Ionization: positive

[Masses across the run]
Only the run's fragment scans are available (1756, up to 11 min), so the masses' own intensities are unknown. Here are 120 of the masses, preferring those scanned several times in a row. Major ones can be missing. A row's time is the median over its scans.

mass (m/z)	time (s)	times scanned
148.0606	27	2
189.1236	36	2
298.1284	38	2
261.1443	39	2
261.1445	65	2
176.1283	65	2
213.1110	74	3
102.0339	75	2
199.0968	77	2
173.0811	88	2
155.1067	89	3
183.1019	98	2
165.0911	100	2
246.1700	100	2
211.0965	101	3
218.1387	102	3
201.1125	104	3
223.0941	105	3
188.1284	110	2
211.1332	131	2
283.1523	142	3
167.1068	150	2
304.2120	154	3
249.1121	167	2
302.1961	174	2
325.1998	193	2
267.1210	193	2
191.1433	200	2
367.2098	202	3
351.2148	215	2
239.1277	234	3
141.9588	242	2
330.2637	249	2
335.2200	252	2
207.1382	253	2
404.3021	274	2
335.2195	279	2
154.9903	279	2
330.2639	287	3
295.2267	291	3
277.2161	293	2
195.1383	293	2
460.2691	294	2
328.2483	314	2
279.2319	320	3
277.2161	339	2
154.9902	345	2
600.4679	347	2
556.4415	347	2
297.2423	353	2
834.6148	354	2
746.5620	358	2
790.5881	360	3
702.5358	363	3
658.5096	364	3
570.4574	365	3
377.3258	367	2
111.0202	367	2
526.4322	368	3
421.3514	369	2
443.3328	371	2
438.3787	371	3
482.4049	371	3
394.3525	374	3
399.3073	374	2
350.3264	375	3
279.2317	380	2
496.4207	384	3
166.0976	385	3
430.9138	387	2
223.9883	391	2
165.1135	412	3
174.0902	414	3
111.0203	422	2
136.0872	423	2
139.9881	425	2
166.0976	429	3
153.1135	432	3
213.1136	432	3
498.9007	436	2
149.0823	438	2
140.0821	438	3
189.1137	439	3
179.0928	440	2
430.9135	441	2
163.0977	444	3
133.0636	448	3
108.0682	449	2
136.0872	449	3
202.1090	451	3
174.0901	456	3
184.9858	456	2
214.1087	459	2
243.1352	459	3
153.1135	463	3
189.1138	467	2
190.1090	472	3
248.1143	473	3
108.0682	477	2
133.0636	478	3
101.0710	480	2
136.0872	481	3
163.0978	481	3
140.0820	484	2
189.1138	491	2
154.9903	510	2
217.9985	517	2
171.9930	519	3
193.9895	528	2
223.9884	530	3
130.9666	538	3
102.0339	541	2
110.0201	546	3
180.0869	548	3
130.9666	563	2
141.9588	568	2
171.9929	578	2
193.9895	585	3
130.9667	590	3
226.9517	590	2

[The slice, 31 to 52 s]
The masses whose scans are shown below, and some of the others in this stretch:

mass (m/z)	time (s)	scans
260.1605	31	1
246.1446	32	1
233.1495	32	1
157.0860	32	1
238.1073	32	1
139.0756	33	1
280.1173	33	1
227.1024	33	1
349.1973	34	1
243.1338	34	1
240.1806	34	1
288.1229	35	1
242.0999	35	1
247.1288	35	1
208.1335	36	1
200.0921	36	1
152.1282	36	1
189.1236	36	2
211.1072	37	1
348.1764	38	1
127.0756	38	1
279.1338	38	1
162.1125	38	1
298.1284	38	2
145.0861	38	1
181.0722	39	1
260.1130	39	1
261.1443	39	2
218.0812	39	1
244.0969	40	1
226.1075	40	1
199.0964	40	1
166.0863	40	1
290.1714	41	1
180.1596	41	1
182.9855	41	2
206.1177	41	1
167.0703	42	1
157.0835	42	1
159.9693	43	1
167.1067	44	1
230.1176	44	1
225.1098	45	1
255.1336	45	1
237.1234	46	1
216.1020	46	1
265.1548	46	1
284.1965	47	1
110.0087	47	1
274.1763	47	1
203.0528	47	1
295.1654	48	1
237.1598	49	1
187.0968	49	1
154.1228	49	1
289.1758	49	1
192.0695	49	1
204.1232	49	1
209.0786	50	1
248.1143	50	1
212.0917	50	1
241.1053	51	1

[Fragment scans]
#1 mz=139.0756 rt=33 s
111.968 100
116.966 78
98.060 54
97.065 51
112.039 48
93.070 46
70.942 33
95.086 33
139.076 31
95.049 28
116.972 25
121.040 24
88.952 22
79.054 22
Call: Losses from the precursor: C2H2O to 97.065, CO2 to 95.086, CH2O2 to 93.070, C2H4O2 to 79.054. Small ions: 98.060 C5H8NO+, 97.065 C6H9O+, 95.086 C7H11+, 95.049 C6H7O+, 93.070 C7H9+, 79.054 C6H7+.

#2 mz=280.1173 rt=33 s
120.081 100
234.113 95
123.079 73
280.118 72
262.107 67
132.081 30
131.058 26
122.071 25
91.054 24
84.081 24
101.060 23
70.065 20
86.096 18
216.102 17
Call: Best ion formula, uncertain: C14H18NO5+.
Peaks:
  70.065 C4H8N+
  84.081 C5H10N+
  86.096 C5H12N+
  91.054 C7H7+
  101.060 C5H9O2+
  120.081 C8H10N+
  132.081 C9H10N+
  216.102 C13H14NO2+ loss of CH2O2 + H2O
  234.113 C13H16NO3+ loss of CH2O2
  262.107 C14H16NO4+ loss of H2O
  280.118 C14H18NO5+ precursor

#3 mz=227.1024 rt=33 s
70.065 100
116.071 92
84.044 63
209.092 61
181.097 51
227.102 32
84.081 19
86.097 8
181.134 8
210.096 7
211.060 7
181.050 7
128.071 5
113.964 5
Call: [M+H]+ of C10H14N2O4; probably Cyclo(Pro-Glu), O=C(O)CCC1NC(=O)C2CCCN2C1=O or a near isomer.
Peaks:
  70.065 C4H8N+
  84.044 C4H6NO+
  84.081 C5H10N+
  86.097 C5H12N+
  116.071 C5H10NO2+
  128.071 C6H10NO2+ loss of C4H5NO2
  181.050 C9H9O4+ loss of CH6N2
  181.097 C9H13N2O2+ loss of CH2O2
  209.092 C10H13N2O3+ loss of H2O
  227.102 C10H15N2O4+ precursor

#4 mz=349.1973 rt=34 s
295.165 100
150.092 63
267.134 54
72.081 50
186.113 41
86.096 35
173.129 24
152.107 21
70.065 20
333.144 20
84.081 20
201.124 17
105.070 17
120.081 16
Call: Ion C15H29N2O7+, likely [M+H]+ of C15H28N2O7; structure open.
Peaks:
  70.065 C4H8N+
  72.081 C4H10N+
  84.081 C5H10N+
  86.096 C5H12N+
  105.070 C8H9+
  120.081 C8H10N+
  150.092 C9H12NO+
  152.107 C9H14NO+
  173.129 C8H17N2O2+
  186.113 C9H16NO3+
  201.124 C9H17N2O3+
  267.134 C13H19N2O4+
  295.165 C15H23N2O4+ loss of 3 H2O

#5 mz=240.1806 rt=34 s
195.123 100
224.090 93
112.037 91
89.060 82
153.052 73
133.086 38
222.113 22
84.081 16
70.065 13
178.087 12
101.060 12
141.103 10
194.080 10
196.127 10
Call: Composition C10H26NO5+; not identified further. This scan alone may not settle the call.

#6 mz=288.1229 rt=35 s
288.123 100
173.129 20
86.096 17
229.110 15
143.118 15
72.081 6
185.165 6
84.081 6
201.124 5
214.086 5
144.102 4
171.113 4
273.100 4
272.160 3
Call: Best ion formula, uncertain: C16H18NO4+.

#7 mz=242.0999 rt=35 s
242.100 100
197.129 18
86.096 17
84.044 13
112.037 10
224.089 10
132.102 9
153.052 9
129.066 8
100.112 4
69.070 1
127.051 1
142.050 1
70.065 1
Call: Composition C9H17NNaO5+; not identified further.
Peaks:
  69.070 C5H9+
  70.065 C4H8N+
  84.044 C4H6NO+
  86.096 C5H12N+
  100.112 C6H14N+
  112.037 C3H7NNaO2+
  132.102 C6H14NO2+
  142.050 C6H8NO3+
  153.052 C6H10NaO3+ loss of C3H7NO2
  224.089 C9H15NNaO4+ loss of H2O
  242.100 C9H17NNaO5+ precursor

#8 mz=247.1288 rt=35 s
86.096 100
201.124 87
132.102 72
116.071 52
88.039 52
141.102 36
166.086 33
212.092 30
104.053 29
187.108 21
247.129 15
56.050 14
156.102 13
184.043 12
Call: Ion C10H19N2O5+, likely [M+H]+ of C10H18N2O5; structure open.
Chance of each structure for C10H18N2O5 [M+H]+:
  0.09 Asp-Ile, CCC(C)C(NC(=O)C(N)CC(=O)O)C(=O)O
  0.06 aspartylleucine, CC(C)CC(NC(=O)C(N)CC(=O)O)C(=O)O
  0.85 none of these
Peaks:
  56.050 C3H6N+
  86.096 C5H12N+
  88.039 C3H6NO2+
  116.071 C5H10NO2+
  132.102 C6H14NO2+
  141.102 C7H13N2O+
  156.102 C8H14NO2+ loss of C2H5NO3
  166.086 C9H12NO2+
  187.108 C8H15N2O3+ loss of C2H4O2
  201.124 C9H17N2O3+ loss of CH2O2
  212.092 C10H14NO4+ loss of H2O + NH3
  247.129 C10H19N2O5+ precursor

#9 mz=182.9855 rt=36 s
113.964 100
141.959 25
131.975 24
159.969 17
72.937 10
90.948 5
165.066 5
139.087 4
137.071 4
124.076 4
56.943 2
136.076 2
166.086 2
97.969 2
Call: Reads as inorganic or metal-containing ion.

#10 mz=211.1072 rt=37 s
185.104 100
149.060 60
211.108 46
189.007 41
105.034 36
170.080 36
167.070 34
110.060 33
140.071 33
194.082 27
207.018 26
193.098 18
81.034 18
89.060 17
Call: Composition C10H15N2O3+; not identified further. This scan alone may not settle the call.
Peaks:
  81.034 C5H5O+
  89.060 C4H9O2+
  105.034 C7H5O+
  110.060 C6H8NO+
  140.071 C7H10NO2+ loss of C3H5NO
  149.060 C9H9O2+ loss of CH6N2O
  167.070 C9H11O3+ loss of CH4N2
  193.098 C10H13N2O2+ loss of H2O
  194.082 C10H12NO3+ loss of NH3
  211.108 C10H15N2O3+ precursor

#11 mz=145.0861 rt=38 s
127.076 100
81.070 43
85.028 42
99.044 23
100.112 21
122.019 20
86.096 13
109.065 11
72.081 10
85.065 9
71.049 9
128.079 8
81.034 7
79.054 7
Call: Losses from the precursor: H2O to 127.076, 2 H2O to 109.065, C2H6O to 99.044, CH2O2 + H2O to 81.070. Small ions: 127.076 C7H11O2+, 99.044 C5H7O2+, 85.065 C5H9O+, 85.028 C4H5O2+, 81.070 C6H9+, 79.054 C6H7+, 72.081 C4H10N+, 71.049 C4H7O+.

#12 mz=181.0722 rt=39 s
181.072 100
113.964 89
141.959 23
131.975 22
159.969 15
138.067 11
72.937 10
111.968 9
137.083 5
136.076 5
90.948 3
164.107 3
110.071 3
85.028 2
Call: Composition C7H9N4O2+; not identified further. Much of the strong signal is not assigned to this ion.

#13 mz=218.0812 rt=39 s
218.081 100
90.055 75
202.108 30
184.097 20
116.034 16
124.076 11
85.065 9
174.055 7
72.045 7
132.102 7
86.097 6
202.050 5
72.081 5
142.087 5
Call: Small ions: 142.087 C7H12NO2+, 124.076 C7H10NO+, 85.065 C5H9O+, 72.045 C3H6NO+.

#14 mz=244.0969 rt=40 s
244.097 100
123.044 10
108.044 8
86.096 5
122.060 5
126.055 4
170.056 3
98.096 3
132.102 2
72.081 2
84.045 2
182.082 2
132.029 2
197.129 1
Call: Ion C14H14NO3+, likely [M+H]+ of C14H13NO3; structure open.
Peaks:
  84.045 C4H6NO+
  108.044 C6H6NO+
  122.060 C7H8NO+
  123.044 C7H7O2+
  126.055 C6H8NO2+
  244.097 C14H14NO3+ precursor

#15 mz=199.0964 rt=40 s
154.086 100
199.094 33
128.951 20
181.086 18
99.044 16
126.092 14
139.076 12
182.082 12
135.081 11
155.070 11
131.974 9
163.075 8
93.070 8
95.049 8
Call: Composition C10H15O4+; not identified further. Much of the strong signal is not assigned to this ion.

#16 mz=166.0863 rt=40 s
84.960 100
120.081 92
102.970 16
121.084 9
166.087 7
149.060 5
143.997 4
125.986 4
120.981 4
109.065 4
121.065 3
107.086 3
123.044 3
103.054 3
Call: [M+H]+ of C9H11NO2, probably Phenylalanine, NC(Cc1ccccc1)C(=O)O. Much of the strong signal is not assigned to this ion.

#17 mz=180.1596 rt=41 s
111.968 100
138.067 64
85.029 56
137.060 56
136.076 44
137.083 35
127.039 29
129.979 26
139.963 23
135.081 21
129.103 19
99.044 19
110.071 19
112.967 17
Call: No annotation.

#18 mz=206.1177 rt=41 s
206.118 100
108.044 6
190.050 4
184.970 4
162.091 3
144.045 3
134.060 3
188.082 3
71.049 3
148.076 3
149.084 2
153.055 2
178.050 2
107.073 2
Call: Best ion formula, uncertain: C12H16NO2+.
Peaks:
  71.049 C4H7O+
  107.073 C7H9N+•
  108.044 C6H6NO+ loss of C6H10O
  134.060 C8H8NO+ loss of C4H8O
  144.045 C9H6NO+
  148.076 C9H10NO+ loss of C3H6O
  149.084 C9H11NO+•
  162.091 C10H12NO+ loss of C2H4O
  206.118 C12H16NO2+ precursor

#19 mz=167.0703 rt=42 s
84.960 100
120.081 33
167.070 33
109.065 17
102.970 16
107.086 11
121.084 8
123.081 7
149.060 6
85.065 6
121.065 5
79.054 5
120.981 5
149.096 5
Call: Small ions: 123.081 C8H11O+, 121.065 C8H9O+, 109.065 C7H9O+, 107.086 C8H11+, 85.065 C5H9O+.

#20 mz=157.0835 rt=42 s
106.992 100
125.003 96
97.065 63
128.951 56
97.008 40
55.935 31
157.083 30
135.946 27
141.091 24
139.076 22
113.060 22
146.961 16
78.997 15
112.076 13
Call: Best ion formula, uncertain: C6H14NaO3+. This scan alone may not settle the call. Much of the strong signal is not assigned to this ion.

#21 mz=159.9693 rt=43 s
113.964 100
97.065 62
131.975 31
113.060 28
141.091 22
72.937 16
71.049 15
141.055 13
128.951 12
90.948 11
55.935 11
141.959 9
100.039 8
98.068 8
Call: Reads as inorganic or metal-containing ion.

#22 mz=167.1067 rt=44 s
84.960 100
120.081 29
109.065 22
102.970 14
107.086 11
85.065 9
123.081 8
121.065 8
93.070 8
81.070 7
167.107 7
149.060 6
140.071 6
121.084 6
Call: Losses from the precursor: C2H4O2 to 107.086. Small ions: 123.081 C8H11O+, 121.065 C8H9O+, 120.081 C8H10N+, 109.065 C7H9O+, 107.086 C8H11+, 93.070 C7H9+, 85.065 C5H9O+, 81.070 C6H9+.

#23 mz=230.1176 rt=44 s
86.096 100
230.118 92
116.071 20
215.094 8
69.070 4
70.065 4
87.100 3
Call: Ion C14H16NO2+, likely [M+H]+ of C14H15NO2; structure open.

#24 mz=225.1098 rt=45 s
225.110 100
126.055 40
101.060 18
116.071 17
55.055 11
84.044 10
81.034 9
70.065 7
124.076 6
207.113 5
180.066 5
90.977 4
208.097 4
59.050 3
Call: Small ions: 116.071 C5H10NO2+, 101.060 C5H9O2+, 70.065 C4H8N+, 59.050 C3H7O+, 55.055 C4H7+.

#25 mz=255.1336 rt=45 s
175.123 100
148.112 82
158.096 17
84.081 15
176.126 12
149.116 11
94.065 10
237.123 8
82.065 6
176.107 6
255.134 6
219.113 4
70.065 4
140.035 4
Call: Tentatively pyrraline, NC(CCCCn1c(C=O)ccc1CO)C(=O)O (C12H18N2O4, [M+H]+).
Chance of each structure for C12H18N2O4 [M+H]+:
  0.69 pyrraline, NC(CCCCn1c(C=O)ccc1CO)C(=O)O
  0.04 NC(CCCCc1cc(CO)[nH]c1C=O)C(=O)O
  0.27 none of these
Peaks:
  70.065 C4H8N+
  82.065 C5H8N+
  84.081 C5H10N+
  94.065 C6H8N+
  140.035 C6H6NO3+
  148.112 C10H14N+
  158.096 C11H12N+
  175.123 C11H15N2+ loss of CH4O4
  176.107 C11H14NO+ loss of CH5NO3
  219.113 C12H15N2O2+ loss of 2 H2O
  237.123 C12H17N2O3+ loss of H2O
  255.134 C12H19N2O4+ precursor

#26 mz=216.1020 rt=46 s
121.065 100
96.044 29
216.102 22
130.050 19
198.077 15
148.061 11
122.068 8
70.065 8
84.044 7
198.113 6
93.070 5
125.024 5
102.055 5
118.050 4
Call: Best ion formula, uncertain: C13H14NO2+.
Peaks:
  70.065 C4H8N+
  84.044 C4H6NO+
  93.070 C7H9+
  96.044 C5H6NO+
  102.055 C4H8NO2+
  121.065 C8H9O+ loss of C5H5NO
  216.102 C13H14NO2+ precursor

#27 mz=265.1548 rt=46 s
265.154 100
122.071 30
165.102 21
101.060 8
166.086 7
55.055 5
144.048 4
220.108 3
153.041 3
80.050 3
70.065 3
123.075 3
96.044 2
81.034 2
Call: Composition C14H21N2O3+; not identified further. This scan alone may not settle the call.
Peaks:
  55.055 C4H7+
  70.065 C4H8N+
  80.050 C5H6N+
  81.034 C5H5O+
  96.044 C5H6NO+
  101.060 C5H9O2+
  165.102 C9H13N2O+
  166.086 C9H12NO2+ loss of C5H9NO
  265.154 C14H21N2O3+ precursor

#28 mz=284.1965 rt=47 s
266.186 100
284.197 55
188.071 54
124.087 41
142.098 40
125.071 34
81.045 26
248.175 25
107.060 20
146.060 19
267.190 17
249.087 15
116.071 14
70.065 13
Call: Ion C14H26N3O3+, likely [M+H]+ of C14H25N3O3; structure open.
Chance of each structure for C14H25N3O3 [M+H]+:
  0.06 CCCCCC(O)CC(=O)NC(CO)Cc1cnc[nH]1 (in silico)
  0.03 O=C(CCCCCCCO)NC(CO)Cc1cnc[nH]1 (in silico)
  0.03 CCC(O)CCCCC(=O)NC(CO)Cc1cnc[nH]1 (in silico)
  0.88 none of these
Peaks:
  70.065 C4H8N+
  81.045 C4H5N2+
  107.060 C6H7N2+
  116.071 C5H10NO2+
  124.087 C6H10N3+
  125.071 C6H9N2O+
  142.098 C6H12N3O+
  146.060 C9H8NO+
  248.175 C14H22N3O+ loss of 2 H2O
  266.186 C14H24N3O2+ loss of H2O
  284.197 C14H26N3O3+ precursor

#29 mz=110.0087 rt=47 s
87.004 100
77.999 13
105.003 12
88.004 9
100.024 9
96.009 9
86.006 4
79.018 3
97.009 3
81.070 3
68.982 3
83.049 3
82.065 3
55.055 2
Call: Reads as magnesium adduct ion (MgC3H4NO2+).

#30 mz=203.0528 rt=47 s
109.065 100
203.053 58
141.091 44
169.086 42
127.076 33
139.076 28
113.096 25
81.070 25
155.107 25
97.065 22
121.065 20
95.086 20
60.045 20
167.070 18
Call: Best ion formula, uncertain: C6H12NaO6+. This spectrum alone may not be enough to confirm it. Much of the strong signal is not assigned to this ion.

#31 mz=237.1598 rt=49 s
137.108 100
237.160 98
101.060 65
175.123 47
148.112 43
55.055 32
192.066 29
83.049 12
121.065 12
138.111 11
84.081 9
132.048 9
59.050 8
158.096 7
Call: Best ion formula, uncertain: C13H21N2O2+.
Peaks:
  55.055 C4H7+
  59.050 C3H7O+
  83.049 C5H7O+
  84.081 C5H10N+
  101.060 C5H9O2+
  121.065 C8H9O+
  137.108 C8H13N2+
  148.112 C10H14N+ loss of C3H7NO2
  158.096 C11H12N+
  175.123 C11H15N2+ loss of C2H6O2
  237.160 C13H21N2O2+ precursor

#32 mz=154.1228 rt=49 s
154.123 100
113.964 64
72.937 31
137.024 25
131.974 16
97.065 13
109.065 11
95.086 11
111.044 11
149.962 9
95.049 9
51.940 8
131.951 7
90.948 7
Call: Best ion formula, uncertain: C9H16NO+. This scan alone may not settle the call. Much of the strong signal is not assigned to this ion.

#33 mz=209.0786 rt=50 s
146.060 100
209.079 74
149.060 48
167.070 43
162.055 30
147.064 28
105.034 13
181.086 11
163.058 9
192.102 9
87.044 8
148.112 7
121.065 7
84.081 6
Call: Composition C9H14NaO4+; not identified further. Another ion of the same compound would help confirm this.

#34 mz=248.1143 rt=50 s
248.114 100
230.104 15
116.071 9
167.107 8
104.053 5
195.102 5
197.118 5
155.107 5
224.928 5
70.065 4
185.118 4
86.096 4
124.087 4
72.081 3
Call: Ion C11H14N5O2+, likely [M+H]+ of C11H13N5O2; structure open. This scan alone may not settle the call.
Peaks:
  70.065 C4H8N+
  72.081 C4H10N+
  116.071 C5H10NO2+
  124.087 C6H10N3+
  230.104 C11H12N5O+ loss of H2O
  248.114 C11H14N5O2+ precursor

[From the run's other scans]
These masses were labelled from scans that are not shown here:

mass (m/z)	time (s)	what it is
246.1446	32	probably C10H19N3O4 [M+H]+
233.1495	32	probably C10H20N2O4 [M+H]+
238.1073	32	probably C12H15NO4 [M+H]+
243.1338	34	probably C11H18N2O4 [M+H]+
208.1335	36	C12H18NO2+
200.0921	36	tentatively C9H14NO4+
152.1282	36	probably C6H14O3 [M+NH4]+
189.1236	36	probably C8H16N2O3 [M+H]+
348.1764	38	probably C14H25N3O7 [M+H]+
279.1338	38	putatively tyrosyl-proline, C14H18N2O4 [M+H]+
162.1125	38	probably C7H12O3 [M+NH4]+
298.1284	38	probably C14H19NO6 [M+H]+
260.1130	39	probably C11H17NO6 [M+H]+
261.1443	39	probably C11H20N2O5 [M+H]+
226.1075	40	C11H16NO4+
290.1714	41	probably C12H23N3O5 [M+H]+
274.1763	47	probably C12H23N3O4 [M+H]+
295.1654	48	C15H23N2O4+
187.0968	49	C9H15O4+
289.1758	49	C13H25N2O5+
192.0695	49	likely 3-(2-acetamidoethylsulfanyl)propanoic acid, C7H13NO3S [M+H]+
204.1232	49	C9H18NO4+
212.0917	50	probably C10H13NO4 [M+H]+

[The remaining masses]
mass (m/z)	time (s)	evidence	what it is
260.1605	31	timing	probably [M+NH4]+ of the molecule that gives 243.1338 (C11H18N2O4)
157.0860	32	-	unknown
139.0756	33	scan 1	unknown
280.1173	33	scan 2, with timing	probably [M+H-H2O]+ of the molecule that gives 298.1284 (C14H19NO6)
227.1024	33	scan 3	likely Cyclo(Pro-Glu) or an isomer, C10H14N2O4 [M+H]+
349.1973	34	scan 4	probably C15H28N2O7 [M+H]+
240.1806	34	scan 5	probably C10H26NO5+
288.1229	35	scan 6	tentatively C16H18NO4+
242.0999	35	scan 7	C9H17NNaO5+
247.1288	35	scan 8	probably C10H18N2O5 [M+H]+
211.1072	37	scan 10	probably C10H15N2O3+
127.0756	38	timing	probably [M+H-H2O]+ of the molecule that gives 162.1125 (C7H12O3)
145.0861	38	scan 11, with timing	probably [M+H]+ of the molecule that gives 162.1125 (C7H12O3)
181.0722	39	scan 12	probably C7H9N4O2+ (the spectrum may be mixed)
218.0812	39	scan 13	unknown
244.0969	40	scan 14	probably C14H13NO3 [M+H]+
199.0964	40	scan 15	probably C10H15O4+ (the spectrum may be mixed)
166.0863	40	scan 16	likely Phenylalanine, C9H11NO2 [M+H]+ (the spectrum may be mixed)
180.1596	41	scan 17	unknown
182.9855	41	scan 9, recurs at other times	probably an inorganic or metal-containing ion (perhaps background, or a peak's tail)
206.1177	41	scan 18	tentatively C12H16NO2+
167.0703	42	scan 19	unknown
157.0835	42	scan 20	tentatively C6H14NaO3+ (the spectrum may be mixed)
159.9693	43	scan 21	probably an inorganic or metal-containing ion
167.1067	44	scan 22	unknown
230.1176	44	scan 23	probably C14H15NO2 [M+H]+
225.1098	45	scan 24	unknown
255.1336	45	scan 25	tentatively pyrraline, C12H18N2O4 [M+H]+
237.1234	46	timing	probably [M+H-H2O]+ of the molecule that gives 255.1336 (tentatively pyrraline)
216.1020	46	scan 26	tentatively C13H14NO2+
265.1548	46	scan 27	probably C14H21N2O3+
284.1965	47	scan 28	probably C14H25N3O3 [M+H]+
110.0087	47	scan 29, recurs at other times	probably a magnesium adduct ion (perhaps background, or a peak's tail)
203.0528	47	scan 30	tentatively C6H12NaO6+ (the spectrum may be mixed)
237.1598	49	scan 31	tentatively C13H21N2O2+
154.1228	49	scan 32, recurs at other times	tentatively C9H16NO+ (the spectrum may be mixed) (perhaps background, or a peak's tail)
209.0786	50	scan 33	probably C9H14NaO4+
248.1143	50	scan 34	probably C11H13N5O2 [M+H]+
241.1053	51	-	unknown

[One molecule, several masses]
- At 34 s, 2 masses probably come from one molecule, C11H18N2O4: 243.1338 [M+H]+ and 260.1605 [M+NH4]+.
- At 38 s, 3 masses probably come from one molecule, C7H12O3: 162.1125 [M+NH4]+, 145.0861 [M+H]+ and 127.0756 [M+H-H2O]+.
- At 38 s, 2 masses probably come from one molecule, C14H19NO6: 298.1284 [M+H]+ and 280.1173 [M+H-H2O]+.
- At 45 s, 2 masses probably come from one molecule, tentatively pyrraline (C12H18N2O4): 255.1336 [M+H]+ and 237.1234 [M+H-H2O]+.